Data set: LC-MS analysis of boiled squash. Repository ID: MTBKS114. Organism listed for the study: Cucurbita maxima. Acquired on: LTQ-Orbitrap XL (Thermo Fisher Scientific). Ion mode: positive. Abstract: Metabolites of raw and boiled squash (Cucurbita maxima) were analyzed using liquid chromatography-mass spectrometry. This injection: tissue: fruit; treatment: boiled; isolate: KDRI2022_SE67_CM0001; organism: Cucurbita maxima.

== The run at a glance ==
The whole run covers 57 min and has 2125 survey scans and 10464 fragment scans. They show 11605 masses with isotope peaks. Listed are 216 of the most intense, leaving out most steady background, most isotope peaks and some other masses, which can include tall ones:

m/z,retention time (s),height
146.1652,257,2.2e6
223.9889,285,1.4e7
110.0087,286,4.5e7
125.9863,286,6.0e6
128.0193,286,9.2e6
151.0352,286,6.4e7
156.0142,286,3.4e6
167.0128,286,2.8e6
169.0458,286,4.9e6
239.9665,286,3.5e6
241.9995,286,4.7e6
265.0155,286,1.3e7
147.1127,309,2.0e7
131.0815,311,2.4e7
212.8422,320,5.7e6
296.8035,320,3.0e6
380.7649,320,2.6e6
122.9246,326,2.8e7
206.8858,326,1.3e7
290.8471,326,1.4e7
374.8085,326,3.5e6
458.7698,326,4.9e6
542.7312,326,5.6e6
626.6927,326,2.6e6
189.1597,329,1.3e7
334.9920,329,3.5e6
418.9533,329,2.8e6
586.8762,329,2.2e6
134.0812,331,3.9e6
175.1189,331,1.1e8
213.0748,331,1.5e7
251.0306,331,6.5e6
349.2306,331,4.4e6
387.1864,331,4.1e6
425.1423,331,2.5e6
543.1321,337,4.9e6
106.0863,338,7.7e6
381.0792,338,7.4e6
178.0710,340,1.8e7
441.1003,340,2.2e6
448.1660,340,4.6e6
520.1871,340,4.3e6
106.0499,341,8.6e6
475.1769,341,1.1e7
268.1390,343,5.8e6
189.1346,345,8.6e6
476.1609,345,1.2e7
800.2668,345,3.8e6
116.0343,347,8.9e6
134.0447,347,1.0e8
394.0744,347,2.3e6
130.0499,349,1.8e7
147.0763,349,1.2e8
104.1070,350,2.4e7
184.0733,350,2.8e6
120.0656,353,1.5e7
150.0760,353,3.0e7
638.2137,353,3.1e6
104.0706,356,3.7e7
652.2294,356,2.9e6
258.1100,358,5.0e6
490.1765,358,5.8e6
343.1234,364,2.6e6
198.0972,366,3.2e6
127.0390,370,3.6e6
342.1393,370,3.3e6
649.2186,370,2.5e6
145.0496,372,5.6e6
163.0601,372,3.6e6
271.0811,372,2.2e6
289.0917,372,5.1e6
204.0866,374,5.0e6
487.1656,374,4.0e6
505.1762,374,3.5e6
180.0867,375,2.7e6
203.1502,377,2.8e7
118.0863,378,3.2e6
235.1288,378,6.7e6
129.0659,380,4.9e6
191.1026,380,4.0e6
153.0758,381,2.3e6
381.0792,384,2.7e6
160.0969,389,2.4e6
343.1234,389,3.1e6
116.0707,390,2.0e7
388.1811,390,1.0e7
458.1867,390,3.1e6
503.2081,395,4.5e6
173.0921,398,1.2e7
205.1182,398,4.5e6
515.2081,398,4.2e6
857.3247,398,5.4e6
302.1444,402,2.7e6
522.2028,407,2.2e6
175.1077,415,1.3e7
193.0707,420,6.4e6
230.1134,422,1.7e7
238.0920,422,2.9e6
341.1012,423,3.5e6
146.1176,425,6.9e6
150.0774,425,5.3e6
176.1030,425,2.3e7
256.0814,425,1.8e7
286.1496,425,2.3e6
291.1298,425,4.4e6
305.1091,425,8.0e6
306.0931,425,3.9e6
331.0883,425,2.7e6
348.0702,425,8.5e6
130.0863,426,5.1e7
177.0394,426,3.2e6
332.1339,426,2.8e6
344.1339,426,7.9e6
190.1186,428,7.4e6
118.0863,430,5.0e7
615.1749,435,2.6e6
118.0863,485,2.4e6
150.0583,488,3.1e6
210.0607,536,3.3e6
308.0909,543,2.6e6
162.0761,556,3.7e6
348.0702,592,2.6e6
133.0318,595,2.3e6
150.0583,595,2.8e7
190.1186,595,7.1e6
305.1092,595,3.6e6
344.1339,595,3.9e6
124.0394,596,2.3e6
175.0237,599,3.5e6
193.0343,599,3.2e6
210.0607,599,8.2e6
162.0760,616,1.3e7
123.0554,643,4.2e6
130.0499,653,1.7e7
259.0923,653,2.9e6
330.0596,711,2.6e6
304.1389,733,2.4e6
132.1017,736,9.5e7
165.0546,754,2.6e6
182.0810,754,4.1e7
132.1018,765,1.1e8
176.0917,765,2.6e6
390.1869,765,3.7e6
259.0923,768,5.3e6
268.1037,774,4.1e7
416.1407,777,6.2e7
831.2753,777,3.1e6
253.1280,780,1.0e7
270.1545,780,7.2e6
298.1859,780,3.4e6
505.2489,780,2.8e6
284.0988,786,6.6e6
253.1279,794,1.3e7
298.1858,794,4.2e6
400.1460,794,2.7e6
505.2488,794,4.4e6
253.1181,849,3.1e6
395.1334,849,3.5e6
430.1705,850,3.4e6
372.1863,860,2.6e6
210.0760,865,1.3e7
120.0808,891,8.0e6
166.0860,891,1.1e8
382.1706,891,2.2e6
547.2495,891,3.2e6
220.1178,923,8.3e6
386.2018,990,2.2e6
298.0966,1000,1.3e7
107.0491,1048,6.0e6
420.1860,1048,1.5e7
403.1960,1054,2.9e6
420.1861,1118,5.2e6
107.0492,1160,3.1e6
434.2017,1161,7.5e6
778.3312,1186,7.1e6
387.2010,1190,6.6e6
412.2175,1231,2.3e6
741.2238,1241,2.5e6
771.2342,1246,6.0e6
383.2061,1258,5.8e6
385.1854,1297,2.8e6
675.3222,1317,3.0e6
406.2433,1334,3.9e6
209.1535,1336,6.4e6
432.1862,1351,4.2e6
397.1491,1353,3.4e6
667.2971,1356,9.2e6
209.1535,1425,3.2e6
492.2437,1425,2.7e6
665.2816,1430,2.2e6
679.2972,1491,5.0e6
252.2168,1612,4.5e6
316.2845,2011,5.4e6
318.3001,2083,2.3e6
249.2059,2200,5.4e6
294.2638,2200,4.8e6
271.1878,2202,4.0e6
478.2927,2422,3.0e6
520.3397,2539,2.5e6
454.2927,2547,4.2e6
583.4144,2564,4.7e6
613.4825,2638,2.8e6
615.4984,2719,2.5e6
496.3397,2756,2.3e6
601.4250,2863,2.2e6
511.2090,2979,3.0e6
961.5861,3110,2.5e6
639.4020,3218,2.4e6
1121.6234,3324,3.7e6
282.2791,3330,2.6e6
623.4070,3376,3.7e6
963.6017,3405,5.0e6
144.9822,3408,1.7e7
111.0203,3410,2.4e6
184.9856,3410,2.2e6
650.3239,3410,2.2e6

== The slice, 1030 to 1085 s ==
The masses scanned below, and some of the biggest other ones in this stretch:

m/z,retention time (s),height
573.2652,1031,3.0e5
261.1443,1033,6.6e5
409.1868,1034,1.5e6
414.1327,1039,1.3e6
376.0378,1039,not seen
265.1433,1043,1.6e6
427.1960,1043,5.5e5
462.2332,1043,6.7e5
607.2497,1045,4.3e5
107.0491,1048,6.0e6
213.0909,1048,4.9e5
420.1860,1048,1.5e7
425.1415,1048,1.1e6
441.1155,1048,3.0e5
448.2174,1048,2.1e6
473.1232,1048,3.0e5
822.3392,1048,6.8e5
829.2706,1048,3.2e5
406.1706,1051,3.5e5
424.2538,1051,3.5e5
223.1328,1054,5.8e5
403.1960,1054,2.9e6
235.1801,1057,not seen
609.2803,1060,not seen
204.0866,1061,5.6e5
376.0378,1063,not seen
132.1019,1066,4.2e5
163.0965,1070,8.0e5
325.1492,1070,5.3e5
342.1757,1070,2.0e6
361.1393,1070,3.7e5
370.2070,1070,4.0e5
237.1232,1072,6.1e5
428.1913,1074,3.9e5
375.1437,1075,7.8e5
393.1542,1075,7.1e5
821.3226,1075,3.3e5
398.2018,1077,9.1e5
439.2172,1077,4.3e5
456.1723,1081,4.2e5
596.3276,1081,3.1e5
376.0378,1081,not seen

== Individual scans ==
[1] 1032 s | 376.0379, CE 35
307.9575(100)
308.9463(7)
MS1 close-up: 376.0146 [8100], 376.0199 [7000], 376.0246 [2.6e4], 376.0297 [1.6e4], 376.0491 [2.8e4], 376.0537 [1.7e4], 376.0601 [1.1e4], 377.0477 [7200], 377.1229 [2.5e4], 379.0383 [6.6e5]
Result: Tentative composition C15H17Cl3N3O2+. This scan alone may not settle the call. Some main peaks are unassigned, so the spectrum may be mixed.

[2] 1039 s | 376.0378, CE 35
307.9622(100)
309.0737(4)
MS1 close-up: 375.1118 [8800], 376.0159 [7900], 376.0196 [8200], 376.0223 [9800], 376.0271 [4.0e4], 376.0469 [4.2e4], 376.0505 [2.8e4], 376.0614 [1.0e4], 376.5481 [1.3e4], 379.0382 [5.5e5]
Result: Tentative composition C15H17Cl3N3O2+. This scan alone may not settle the call. Some main peaks are unassigned, so the spectrum may be mixed.

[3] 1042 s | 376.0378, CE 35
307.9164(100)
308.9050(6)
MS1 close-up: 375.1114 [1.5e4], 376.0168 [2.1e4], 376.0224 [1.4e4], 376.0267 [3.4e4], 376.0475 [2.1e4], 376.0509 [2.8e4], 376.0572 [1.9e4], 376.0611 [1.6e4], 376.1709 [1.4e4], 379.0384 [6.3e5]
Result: Composition C15H17Cl3N3O2+; not identified further. This scan alone may not settle the call. Some main peaks are unassigned, so the spectrum may be mixed.

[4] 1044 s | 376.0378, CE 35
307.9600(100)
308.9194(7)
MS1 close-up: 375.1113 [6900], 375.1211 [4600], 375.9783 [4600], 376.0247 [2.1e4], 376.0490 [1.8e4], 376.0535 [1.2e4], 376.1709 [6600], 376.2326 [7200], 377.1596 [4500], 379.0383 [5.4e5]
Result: Tentative composition C15H17Cl3N3O2+. This scan alone may not settle the call. Some main peaks are unassigned, so the spectrum may be mixed.

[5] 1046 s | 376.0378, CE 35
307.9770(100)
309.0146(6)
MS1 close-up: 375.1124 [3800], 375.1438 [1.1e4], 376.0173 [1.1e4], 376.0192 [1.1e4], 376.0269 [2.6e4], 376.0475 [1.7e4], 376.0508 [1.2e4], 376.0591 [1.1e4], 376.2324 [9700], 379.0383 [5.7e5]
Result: Likely Prochloraz, CCCN(CCOc1c(Cl)cc(Cl)cc1Cl)C(=O)n1ccnc1 (C15H16Cl3N3O2, [M+H]+). This scan alone may not settle the call.
Peak formulas, by exact mass:
  307.9770 = C10H9Cl3N3O2+ (C5H8 lost)
Candidates for C15H16Cl3N3O2 [M+H]+, with the chance of each:
  Prochloraz, CCCN(CCOc1c(Cl)cc(Cl)cc1Cl)C(=O)n1ccnc1: 81%
  not listed: 19%

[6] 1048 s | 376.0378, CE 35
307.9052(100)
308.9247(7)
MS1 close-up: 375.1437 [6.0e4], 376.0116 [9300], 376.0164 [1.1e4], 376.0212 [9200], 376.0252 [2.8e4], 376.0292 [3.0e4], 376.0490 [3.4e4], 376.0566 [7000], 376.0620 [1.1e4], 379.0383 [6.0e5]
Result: Composition C15H17Cl3N3O2+; not identified further. This scan alone may not settle the call. Some main peaks are unassigned, so the spectrum may be mixed.

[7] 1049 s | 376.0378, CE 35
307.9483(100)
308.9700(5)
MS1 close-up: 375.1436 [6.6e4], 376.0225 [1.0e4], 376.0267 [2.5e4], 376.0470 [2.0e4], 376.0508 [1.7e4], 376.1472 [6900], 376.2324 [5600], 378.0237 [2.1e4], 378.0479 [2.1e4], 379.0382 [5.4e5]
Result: Tentative composition C15H17Cl3N3O2+. This scan alone may not settle the call. Some main peaks are unassigned, so the spectrum may be mixed.

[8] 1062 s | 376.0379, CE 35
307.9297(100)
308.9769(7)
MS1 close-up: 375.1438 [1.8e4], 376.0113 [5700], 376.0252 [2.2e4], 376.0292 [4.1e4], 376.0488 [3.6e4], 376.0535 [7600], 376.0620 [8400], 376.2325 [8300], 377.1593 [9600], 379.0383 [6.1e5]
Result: Reads as inorganic or metal-containing ion. This scan alone may not settle the call.

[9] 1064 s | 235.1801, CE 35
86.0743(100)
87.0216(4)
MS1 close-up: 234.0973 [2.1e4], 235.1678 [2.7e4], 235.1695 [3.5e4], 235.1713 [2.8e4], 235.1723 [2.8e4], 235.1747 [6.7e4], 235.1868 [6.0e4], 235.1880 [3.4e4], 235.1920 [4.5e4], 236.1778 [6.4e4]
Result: Tentative composition C14H23N2O+. Some main peaks are unassigned, so the spectrum may be mixed.

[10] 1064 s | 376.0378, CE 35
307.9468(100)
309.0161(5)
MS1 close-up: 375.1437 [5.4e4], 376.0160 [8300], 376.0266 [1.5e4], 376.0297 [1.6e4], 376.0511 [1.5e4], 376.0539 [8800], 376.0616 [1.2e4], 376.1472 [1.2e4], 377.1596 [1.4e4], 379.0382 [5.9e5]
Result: Reads as inorganic or metal-containing ion. This scan alone may not settle the call.

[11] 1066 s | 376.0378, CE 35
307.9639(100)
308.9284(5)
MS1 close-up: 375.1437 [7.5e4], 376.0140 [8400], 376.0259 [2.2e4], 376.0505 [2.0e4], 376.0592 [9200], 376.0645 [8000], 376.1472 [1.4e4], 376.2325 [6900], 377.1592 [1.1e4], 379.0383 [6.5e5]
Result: Reads as inorganic or metal-containing ion. This scan alone may not settle the call.

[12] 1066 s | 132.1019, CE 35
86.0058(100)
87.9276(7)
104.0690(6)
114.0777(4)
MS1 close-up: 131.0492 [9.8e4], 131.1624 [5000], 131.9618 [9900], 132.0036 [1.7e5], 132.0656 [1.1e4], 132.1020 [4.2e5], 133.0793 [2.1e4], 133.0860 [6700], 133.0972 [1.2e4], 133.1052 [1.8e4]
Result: Tentative composition C6H14NO2+. Some main peaks are unassigned, so the spectrum may be mixed.

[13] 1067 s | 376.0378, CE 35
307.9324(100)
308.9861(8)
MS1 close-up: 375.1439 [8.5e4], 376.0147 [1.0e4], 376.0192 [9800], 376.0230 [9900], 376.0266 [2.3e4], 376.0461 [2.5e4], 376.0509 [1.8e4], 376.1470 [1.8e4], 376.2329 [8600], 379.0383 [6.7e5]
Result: Reads as inorganic or metal-containing ion. This scan alone may not settle the call.

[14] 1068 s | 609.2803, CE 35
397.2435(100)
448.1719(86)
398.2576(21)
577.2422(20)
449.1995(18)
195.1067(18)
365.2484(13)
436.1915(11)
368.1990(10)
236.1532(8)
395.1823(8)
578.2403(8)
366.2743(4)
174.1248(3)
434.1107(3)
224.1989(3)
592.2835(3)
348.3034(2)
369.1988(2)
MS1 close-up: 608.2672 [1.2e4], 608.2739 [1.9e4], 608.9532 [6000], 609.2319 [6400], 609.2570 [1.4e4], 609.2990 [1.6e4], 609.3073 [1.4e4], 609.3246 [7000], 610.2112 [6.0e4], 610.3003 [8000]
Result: Tentative composition C33H41N2O9+. This scan alone may not settle the call.
Peak formulas, by exact mass:
  365.2484 = C25H33O2+
  368.1990 = C26H26NO+
  578.2403 = C32H36NO9+ (CH5N lost)

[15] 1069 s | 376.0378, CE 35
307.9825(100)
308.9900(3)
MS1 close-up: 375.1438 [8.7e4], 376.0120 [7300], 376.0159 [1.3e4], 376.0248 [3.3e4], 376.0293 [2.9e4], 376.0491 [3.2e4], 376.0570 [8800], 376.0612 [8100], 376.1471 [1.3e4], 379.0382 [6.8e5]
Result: Reads as inorganic or metal-containing ion. This scan alone may not settle the call.

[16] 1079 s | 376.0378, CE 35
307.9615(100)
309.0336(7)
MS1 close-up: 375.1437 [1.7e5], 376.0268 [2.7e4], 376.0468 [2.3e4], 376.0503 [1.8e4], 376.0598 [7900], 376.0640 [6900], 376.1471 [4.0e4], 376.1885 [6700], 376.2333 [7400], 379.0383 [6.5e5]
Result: Reads as inorganic or metal-containing ion. This scan alone may not settle the call.

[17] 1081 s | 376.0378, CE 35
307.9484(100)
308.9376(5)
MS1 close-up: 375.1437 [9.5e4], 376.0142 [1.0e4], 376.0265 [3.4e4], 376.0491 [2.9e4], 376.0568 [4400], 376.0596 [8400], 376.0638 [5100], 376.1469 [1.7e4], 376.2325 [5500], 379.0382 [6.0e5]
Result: Reads as inorganic or metal-containing ion. This scan alone may not settle the call.

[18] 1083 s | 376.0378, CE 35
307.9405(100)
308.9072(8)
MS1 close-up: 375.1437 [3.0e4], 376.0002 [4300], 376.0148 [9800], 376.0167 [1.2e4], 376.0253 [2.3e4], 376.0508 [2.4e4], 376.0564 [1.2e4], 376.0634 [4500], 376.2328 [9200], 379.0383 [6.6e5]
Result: Reads as inorganic or metal-containing ion. This scan alone may not settle the call.

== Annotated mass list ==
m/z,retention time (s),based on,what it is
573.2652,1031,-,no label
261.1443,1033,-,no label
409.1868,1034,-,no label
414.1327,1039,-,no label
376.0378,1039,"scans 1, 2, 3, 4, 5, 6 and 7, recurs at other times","likely Prochloraz, C15H16Cl3N3O2 [M+H]+ (not in the survey scan, so doubtful) (perhaps background, or a peak's tail)"
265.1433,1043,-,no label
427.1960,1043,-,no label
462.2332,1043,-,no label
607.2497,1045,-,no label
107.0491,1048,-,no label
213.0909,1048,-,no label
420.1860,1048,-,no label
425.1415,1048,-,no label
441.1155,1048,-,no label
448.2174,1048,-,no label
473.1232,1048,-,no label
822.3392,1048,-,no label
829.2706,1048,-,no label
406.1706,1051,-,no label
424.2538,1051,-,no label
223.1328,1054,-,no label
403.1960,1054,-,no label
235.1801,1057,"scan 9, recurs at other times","tentatively C14H23N2O+ (the spectrum may be mixed) (not in the survey scan, so doubtful) (perhaps background, or a peak's tail)"
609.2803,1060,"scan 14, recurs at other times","tentatively C33H41N2O9+ (not in the survey scan, so doubtful) (perhaps background, or a peak's tail)"
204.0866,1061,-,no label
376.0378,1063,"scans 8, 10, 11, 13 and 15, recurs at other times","probably an inorganic or metal-containing ion (not in the survey scan, so doubtful) (perhaps background, or a peak's tail)"
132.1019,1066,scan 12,tentatively C6H14NO2+ (the spectrum may be mixed)
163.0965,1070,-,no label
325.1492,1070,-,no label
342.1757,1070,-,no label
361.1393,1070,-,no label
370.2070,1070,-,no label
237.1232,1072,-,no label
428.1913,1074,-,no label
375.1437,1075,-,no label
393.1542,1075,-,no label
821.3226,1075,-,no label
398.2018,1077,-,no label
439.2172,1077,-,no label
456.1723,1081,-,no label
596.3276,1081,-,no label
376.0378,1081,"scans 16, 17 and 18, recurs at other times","probably an inorganic or metal-containing ion (not in the survey scan, so doubtful) (perhaps background, or a peak's tail)"